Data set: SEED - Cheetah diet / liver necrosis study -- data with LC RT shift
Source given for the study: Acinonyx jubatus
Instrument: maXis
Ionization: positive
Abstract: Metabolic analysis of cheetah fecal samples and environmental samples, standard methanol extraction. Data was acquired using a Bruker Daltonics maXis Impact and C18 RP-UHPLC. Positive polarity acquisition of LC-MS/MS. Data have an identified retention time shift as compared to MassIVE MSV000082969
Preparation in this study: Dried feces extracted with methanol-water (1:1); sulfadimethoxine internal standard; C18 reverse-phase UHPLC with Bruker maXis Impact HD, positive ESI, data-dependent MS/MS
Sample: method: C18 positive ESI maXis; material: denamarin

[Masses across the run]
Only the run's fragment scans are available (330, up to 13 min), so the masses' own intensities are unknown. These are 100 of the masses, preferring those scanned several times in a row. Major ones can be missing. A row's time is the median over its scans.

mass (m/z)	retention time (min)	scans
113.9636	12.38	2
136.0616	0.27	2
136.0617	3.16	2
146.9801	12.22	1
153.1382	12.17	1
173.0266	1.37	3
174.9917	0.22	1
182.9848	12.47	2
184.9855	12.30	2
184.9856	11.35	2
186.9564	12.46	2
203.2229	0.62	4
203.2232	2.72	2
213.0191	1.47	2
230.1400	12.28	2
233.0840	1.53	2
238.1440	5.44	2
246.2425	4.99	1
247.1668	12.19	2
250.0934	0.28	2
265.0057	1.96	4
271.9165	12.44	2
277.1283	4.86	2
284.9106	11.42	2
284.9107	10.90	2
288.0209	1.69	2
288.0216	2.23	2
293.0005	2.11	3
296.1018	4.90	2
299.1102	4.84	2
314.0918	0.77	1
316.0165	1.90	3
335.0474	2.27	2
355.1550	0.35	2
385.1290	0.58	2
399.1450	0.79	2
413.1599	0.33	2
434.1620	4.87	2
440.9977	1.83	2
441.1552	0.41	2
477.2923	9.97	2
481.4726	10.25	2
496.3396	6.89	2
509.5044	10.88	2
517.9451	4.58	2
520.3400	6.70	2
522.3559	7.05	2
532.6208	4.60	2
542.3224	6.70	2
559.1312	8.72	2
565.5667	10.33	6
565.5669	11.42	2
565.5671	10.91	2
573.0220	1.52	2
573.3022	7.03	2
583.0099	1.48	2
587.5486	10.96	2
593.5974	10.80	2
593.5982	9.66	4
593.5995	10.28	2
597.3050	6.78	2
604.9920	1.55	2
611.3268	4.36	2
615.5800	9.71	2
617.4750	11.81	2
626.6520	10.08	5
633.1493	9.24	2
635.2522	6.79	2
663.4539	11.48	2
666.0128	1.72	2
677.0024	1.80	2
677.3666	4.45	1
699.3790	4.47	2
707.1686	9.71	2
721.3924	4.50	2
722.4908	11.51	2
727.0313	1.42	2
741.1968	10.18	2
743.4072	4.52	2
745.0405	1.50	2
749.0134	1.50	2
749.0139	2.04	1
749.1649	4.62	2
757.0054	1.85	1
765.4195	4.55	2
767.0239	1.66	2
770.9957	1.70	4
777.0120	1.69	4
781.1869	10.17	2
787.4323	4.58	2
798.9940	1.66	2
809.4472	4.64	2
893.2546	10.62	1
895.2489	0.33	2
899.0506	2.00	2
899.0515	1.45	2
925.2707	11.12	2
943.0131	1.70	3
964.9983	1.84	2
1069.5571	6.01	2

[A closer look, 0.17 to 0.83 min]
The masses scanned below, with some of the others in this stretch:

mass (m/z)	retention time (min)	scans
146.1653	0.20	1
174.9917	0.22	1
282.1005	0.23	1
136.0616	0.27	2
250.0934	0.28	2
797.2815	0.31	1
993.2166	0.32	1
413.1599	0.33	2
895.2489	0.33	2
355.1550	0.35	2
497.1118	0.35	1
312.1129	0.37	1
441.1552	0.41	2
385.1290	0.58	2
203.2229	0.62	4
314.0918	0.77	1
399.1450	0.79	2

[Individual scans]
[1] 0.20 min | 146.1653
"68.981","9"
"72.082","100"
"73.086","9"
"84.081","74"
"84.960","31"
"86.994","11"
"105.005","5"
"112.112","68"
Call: Composition C7H20N3+; not identified further. A better scan would help confirm this. Much of the strong signal is not assigned to this ion.

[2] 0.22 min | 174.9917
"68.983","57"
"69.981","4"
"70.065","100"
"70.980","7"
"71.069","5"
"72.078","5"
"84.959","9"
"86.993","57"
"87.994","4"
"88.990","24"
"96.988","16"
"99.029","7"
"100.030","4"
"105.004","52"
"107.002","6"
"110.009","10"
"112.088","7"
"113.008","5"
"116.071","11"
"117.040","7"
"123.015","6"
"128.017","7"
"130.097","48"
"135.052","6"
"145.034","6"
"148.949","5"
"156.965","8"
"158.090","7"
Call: Unassigned.

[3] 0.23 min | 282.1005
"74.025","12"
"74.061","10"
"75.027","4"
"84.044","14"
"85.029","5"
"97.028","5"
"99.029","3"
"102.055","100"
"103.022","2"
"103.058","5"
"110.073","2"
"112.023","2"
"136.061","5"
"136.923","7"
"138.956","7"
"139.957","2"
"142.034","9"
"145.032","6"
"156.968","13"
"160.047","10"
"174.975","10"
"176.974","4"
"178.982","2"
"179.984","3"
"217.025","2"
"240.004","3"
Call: Likely formula C10H19NO6S ([M+H]+, ion C10H20NO6S+). Class: Carboxylic acids and derivatives.
Peaks: 74.025 C2H4NO2+; 74.061 C3H8NO+; 84.044 C4H6NO+; 85.029 C4H5O2+; 97.028 C5H5O2+; 102.055 C4H8NO2+; 136.061 C4H10NO4+; 142.034 C2H8NO6+; 145.032 C6H9O2S+

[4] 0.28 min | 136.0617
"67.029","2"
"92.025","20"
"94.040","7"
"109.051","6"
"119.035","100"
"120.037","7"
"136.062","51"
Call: Level 2: Adenine | C5H5N5 | [M+H]+ | Nc1ncnc2[nH]cnc12.
Peaks: 67.029 C3H3N2+; 92.025 C4H2N3+; 94.040 C4H4N3+; 109.051 C4H5N4+; 119.035 C5H3N4+; 136.062 precursor

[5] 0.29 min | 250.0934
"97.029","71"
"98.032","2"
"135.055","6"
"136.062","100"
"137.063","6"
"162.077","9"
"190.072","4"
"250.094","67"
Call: Composition C10H12N5O3+; not identified further.
Peaks: 97.029 C5H5O2+; 135.055 C7H7N2O+; 136.062 C5H6N5+; 162.077 C7H8N5+; 250.094 precursor

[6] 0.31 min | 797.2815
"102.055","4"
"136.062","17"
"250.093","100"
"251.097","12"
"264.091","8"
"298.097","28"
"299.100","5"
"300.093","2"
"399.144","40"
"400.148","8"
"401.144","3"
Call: [2M+H]+ of C15H22N6O5S, probably S-adenosyl-L-methionine, C[S+](CCC(N)C(=O)O)CC1OC(n2cnc3c(N)ncnc32)C(O)C1O. This ion alone may not settle the call.
Peaks: 136.062 C5H6N5+ protonated adenine

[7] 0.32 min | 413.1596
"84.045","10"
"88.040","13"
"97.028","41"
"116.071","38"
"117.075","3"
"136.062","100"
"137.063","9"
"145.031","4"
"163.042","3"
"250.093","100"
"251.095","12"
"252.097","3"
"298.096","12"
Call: [M]+ of C16H25N6O5S; best candidate, uncertain: COC(=O)C(N)CC[S+](C)CC1OC(n2cnc3c(N)ncnc32)C(O)C1O.
Chance of each structure: COC(=O)C(N)CC[S+](C)CC1OC(n2cnc3c(N)ncnc32)C(O)C1O as [M]+, p=0.56; CC[S+](CCC(N)C(=O)[O-])CC1OC(n2cnc3c(N)ncnc32)C(O)C1O as [M+H]+, p=0.09; C[S+](CCC(C)(N)C(=O)[O-])CC1OC(n2cnc3c(N)ncnc32)C(O)C1O as [M+H]+, p=0.04; other, p=0.31
Peaks: 84.045 C4H6NO+; 88.040 C3H6NO2+; 97.028 C5H5O2+; 116.071 C5H10NO2+; 136.062 C5H6N5+; 250.093 C10H12N5O3+; 298.096 C11H16N5O3S+

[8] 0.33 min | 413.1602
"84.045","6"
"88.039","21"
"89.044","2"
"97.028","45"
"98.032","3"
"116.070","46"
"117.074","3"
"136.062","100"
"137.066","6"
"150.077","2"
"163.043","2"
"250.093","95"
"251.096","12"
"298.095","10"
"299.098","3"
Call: [M]+ of C16H25N6O5S; best candidate, uncertain: COC(=O)C(N)CC[S+](C)CC1OC(n2cnc3c(N)ncnc32)C(O)C1O. Class: 5'-deoxyribonucleosides.
Chance of each structure: COC(=O)C(N)CC[S+](C)CC1OC(n2cnc3c(N)ncnc32)C(O)C1O as [M]+, p=0.56; CC[S+](CCC(N)C(=O)[O-])CC1OC(n2cnc3c(N)ncnc32)C(O)C1O as [M+H]+, p=0.09; C[S+](CCC(C)(N)C(=O)[O-])CC1OC(n2cnc3c(N)ncnc32)C(O)C1O as [M+H]+, p=0.04; other, p=0.31
Peaks: 84.045 C4H6NO+; 88.039 C3H6NO2+; 97.028 C5H5O2+; 116.070 C5H10NO2+; 136.062 C5H6N5+; 250.093 C10H12N5O3+

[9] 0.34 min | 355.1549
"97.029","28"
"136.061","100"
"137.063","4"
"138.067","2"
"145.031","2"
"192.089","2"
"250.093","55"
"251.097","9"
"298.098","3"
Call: [M]+ of C14H23N6O3S, probably S-Adenosylmethioninamine, C[S+](CCCN)CC1OC(n2cnc3c(N)ncnc32)C(O)C1O.
Chance of each structure for C14H23N6O3S [M]+: S-Adenosylmethioninamine, C[S+](CCCN)CC1OC(n2cnc3c(N)ncnc32)C(O)C1O, p=0.80; other, p=0.20
Peaks: 97.029 C5H5O2+; 136.061 C5H6N5+ protonated adenine; 250.093 C10H12N5O3+ (piece *CC1OC(n2cnc3c(N)ncnc32)C(O)C1O)

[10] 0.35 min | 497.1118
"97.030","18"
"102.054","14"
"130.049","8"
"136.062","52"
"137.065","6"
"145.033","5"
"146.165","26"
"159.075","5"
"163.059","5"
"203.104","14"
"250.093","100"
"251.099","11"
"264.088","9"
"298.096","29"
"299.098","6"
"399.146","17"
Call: Ion formula probably C15H25N6O9S2+.
Peaks: 136.062 C5H6N5+; 145.033 C6H9O2S+; 146.165 C7H20N3+; 399.146 C15H23N6O5S+

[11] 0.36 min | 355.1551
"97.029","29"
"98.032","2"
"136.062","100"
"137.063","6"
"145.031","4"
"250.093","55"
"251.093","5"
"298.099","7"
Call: [M]+ of C14H23N6O3S, probably S-Adenosylmethioninamine, C[S+](CCCN)CC1OC(n2cnc3c(N)ncnc32)C(O)C1O.
Chance of each structure for C14H23N6O3S [M]+: S-Adenosylmethioninamine, C[S+](CCCN)CC1OC(n2cnc3c(N)ncnc32)C(O)C1O, p=0.80; other, p=0.20
Peaks: 97.029 C5H5O2+; 136.062 C5H6N5+ protonated adenine; 145.031 C6H9O2S+; 250.093 C10H12N5O3+ (piece *CC1OC(n2cnc3c(N)ncnc32)C(O)C1O); 251.093 C6H15N6O3S+

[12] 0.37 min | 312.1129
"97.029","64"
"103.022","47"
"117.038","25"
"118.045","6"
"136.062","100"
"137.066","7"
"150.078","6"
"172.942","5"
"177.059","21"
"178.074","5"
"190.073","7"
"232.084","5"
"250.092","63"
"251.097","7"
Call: [M]+ of C12H18N5O3S, probably 5'-(dimethylsulfonio)-5'-deoxyadenosine, C[S+](C)CC1OC(n2cnc3c(N)ncnc32)C(O)C1O.
Chance of each structure for C12H18N5O3S [M]+: 5'-(dimethylsulfonio)-5'-deoxyadenosine, C[S+](C)CC1OC(n2cnc3c(N)ncnc32)C(O)C1O, p=0.73; other, p=0.27
Peaks: 97.029 C5H5O2+; 103.022 C4H7OS+; 117.038 C5H9OS+; 136.062 C5H6N5+ protonated adenine; 177.059 C7H13O3S+; 190.073 C8H8N5O+

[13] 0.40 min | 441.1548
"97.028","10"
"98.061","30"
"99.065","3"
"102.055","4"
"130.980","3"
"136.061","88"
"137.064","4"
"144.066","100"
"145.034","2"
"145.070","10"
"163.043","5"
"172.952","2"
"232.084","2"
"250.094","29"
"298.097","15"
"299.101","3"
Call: [M]+ of C17H25N6O6S; best candidate, uncertain: CC(=O)NC(CC[S+](C)CC1OC(n2cnc3c(N)ncnc32)C(O)C1O)C(=O)O.
Chance of each structure for C17H25N6O6S [M]+: CC(=O)NC(CC[S+](C)CC1OC(n2cnc3c(N)ncnc32)C(O)C1O)C(=O)O, p=0.68; C[S+](CCCC(=O)NCC(=O)O)CC1OC(n2cnc3c(N)ncnc32)C(O)C1O (in silico), p=0.03; other, p=0.29
Peaks: 97.028 C5H5O2+; 98.061 C5H8NO+; 144.066 C6H10NO3+; 163.043 C6H11O3S+; 250.094 C10H12N5O3+; 298.097 C11H16N5O3S+

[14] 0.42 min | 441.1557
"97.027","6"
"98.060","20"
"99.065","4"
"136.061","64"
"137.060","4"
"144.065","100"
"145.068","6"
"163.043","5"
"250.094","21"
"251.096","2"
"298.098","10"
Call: [M]+ of C17H25N6O6S; best candidate, uncertain: CC(=O)NC(CC[S+](C)CC1OC(n2cnc3c(N)ncnc32)C(O)C1O)C(=O)O.
Chance of each structure for C17H25N6O6S [M]+: CC(=O)NC(CC[S+](C)CC1OC(n2cnc3c(N)ncnc32)C(O)C1O)C(=O)O, p=0.68; C[S+](CCCC(=O)NCC(=O)O)CC1OC(n2cnc3c(N)ncnc32)C(O)C1O (in silico), p=0.03; other, p=0.29
Peaks: 98.060 C5H8NO+; 144.065 C6H10NO3+; 163.043 C6H11O3S+; 250.094 C10H12N5O3+; 298.098 C11H16N5O3S+

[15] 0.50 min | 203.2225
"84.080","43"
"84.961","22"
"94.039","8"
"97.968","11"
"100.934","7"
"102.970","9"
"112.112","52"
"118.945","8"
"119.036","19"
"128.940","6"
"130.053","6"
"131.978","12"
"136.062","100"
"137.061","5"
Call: No confident match or formula.

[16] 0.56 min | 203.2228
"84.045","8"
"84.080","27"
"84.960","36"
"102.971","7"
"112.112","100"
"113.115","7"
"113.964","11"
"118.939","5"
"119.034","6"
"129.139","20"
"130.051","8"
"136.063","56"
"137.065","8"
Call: Ion formula probably C10H27N4+. This spectrum alone may not be enough to confirm it. Much of the strong signal is not assigned to this ion.

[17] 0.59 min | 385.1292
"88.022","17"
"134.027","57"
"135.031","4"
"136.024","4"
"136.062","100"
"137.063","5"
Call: S-adenosylhomocysteine, Nc1ncnc2c1ncn2C1OC(CSCCC(N)C(=O)O)C(O)C1O; C14H20N6O5S, [M+H]+. No standard was run.
Chance of each structure for C14H20N6O5S [M+H]+: S-adenosylhomocysteine, Nc1ncnc2c1ncn2C1OC(CSCCC(N)C(=O)O)C(O)C1O, p=0.91; other, p=0.09
Peaks: 88.022 C3H6NS+; 134.027 C4H8NO2S+ (piece *SCCC(N)C(=O)O); 136.062 C5H6N5+ protonated adenine

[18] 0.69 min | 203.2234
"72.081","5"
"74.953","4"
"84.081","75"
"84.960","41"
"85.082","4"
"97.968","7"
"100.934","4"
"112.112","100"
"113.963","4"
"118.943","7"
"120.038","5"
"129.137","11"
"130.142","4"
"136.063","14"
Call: Ion formula probably C10H27N4+. This spectrum alone may not be enough to confirm it. Much of the strong signal is not assigned to this ion.

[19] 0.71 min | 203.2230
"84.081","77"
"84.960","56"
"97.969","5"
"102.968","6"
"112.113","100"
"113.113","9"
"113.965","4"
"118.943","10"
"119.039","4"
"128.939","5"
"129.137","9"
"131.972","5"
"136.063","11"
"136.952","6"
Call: Ion formula probably C10H27N4+. This spectrum alone may not be enough to confirm it. Much of the strong signal is not assigned to this ion.

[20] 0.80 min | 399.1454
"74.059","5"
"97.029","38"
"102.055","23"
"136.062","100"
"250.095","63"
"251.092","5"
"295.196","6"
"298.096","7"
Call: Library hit: S-adenosyl-L-methionine; C15H22N6O5S; [M+H]+; C[S+](CCC(N)C(=O)[O-])CC1OC(n2cnc3c(N)ncnc32)C(O)C1O.
Peaks: 97.029 C5H5O2+; 102.055 C4H8NO2+; 136.062 C5H6N5+ protonated adenine; 250.095 C12H14N2O4+•; 298.096 C11H16N5O3S+

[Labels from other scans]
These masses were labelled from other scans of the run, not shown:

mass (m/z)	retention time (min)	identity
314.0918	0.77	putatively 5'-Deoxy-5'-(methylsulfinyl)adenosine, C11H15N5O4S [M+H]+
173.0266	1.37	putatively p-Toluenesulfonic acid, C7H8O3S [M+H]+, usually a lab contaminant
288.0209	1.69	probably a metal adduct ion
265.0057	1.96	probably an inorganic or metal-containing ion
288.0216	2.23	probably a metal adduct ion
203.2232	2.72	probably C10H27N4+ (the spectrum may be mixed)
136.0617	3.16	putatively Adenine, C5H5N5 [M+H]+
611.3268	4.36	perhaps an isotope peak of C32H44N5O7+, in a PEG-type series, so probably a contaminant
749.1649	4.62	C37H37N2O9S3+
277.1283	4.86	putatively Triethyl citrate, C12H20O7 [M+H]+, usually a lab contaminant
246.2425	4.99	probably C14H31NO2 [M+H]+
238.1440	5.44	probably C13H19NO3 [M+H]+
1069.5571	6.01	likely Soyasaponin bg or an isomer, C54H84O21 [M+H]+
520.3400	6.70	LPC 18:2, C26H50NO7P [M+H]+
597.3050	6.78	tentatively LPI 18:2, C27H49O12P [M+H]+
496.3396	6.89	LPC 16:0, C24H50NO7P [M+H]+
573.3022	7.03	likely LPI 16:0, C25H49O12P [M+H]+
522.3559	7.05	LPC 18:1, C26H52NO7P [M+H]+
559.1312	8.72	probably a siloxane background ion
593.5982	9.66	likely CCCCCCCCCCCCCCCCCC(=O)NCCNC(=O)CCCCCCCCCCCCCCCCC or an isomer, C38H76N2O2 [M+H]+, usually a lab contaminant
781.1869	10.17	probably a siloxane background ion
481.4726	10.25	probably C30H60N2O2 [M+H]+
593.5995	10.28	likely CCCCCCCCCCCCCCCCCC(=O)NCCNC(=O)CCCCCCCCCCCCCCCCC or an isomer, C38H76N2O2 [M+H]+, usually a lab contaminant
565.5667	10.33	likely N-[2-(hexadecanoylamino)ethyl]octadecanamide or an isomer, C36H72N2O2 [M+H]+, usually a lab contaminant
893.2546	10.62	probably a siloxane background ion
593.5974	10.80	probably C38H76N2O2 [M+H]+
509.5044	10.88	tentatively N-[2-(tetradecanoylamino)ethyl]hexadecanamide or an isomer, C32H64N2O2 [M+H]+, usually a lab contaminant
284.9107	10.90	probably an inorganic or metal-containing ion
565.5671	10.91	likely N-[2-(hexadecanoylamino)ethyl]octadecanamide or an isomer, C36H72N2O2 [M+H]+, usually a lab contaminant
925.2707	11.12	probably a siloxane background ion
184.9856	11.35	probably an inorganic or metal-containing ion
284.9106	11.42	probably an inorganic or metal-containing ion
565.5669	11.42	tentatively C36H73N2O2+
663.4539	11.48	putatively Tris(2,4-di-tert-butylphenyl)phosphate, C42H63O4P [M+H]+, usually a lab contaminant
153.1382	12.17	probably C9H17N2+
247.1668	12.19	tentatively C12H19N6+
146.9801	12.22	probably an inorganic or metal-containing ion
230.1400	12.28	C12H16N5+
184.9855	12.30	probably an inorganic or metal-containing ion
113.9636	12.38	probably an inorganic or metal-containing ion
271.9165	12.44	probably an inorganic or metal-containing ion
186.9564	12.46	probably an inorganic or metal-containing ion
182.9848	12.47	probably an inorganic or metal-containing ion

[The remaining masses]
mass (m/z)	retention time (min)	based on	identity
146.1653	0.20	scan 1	probably C7H20N3+ (the spectrum may be mixed)
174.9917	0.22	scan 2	not assigned
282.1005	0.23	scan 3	probably C10H19NO6S [M+H]+
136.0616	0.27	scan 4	putatively Adenine, C5H5N5 [M+H]+
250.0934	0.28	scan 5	C10H12N5O3+
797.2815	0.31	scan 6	likely S-adenosyl-L-methionine, C15H22N6O5S [2M+H]+
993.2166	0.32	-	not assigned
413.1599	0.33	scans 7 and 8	tentatively COC(=O)C(N)CC[S+](C)CC1OC(n2cnc3c(N)ncnc32)C(O)C1O, C16H25N6O5S [M]+
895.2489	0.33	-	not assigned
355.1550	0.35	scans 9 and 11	likely S-Adenosylmethioninamine, C14H23N6O3S [M]+
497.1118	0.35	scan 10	tentatively C15H25N6O9S2+
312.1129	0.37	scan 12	likely 5'-(dimethylsulfonio)-5'-deoxyadenosine, C12H18N5O3S [M]+
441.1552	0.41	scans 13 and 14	tentatively CC(=O)NC(CC[S+](C)CC1OC(n2cnc3c(N)ncnc32)C(O)C1O)C(=O)O, C17H25N6O6S [M]+
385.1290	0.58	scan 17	S-adenosylhomocysteine, C14H20N6O5S [M+H]+
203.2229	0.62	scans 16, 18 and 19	tentatively C10H27N4+ (the spectrum may be mixed)
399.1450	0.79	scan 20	putatively S-adenosyl-L-methionine, C15H22N6O5S [M+H]+
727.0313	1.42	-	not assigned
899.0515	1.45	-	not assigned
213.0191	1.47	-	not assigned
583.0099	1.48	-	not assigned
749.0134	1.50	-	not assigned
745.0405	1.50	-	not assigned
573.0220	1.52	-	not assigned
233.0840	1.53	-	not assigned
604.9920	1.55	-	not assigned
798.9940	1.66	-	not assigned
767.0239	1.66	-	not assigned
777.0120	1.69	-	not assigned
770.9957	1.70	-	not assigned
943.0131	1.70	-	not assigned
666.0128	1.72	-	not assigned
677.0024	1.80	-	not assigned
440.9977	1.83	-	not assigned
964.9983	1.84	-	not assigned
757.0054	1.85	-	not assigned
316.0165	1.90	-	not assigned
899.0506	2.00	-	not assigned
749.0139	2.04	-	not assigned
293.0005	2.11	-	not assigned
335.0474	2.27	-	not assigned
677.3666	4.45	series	likely an ethoxylated polymer, in a series 44.026 Da apart in neutral mass
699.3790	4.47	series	likely an ethoxylated polymer, in a series 44.026 Da apart in neutral mass
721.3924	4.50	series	likely an ethoxylated polymer, in a series 44.026 Da apart in neutral mass
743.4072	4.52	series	likely an ethoxylated polymer, in a series 44.026 Da apart in neutral mass
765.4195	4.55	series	likely an ethoxylated polymer, in a series 44.026 Da apart in neutral mass
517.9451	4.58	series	likely an ethoxylated polymer, in a series 44.026 Da apart in neutral mass
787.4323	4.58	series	likely an ethoxylated polymer, in a series 44.026 Da apart in neutral mass
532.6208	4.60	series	likely an ethoxylated polymer, in a series 44.026 Da apart in neutral mass
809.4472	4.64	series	likely an ethoxylated polymer, in a series 44.026 Da apart in neutral mass
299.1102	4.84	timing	probably [M+Na]+ of the molecule that gives 277.1283 (putatively Triethyl citrate), usually a lab contaminant
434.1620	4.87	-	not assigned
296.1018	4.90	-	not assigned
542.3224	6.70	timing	probably [M+Na]+ of the molecule that gives 520.3400 (LPC 18:2)
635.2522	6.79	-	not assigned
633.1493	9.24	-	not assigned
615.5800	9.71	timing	probably [M+Na]+ of the molecule that gives 593.5982 (C38H76N2O2), usually a lab contaminant
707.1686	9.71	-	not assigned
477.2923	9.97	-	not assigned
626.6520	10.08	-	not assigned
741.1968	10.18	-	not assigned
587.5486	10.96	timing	probably [M+Na]+ of the molecule that gives 565.5671 (likely N-[2-(hexadecanoylamino)ethyl]octadecanamide or an isomer), usually a lab contaminant
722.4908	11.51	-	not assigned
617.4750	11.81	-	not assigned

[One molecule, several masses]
- At 4.86 min, 2 masses probably come from one molecule, putatively Triethyl citrate (C12H20O7), usually a lab contaminant: 277.1283 [M+H]+ and 299.1102 [M+Na]+.
- At 6.70 min, 2 masses probably come from one molecule, LPC 18:2 (C26H50NO7P): 520.3400 [M+H]+ and 542.3224 [M+Na]+.
- At 9.66 min, 2 masses probably come from one molecule, likely CCCCCCCCCCCCCCCCCC(=O)NCCNC(=O)CCCCCCCCCCCCCCCCC or an isomer (C38H76N2O2), usually a lab contaminant: 593.5982 [M+H]+ and 615.5800 [M+Na]+.
- At 10.91 min, 2 masses probably come from one molecule, likely N-[2-(hexadecanoylamino)ethyl]octadecanamide or an isomer (C36H72N2O2), usually a lab contaminant: 565.5671 [M+H]+ and 587.5486 [M+Na]+.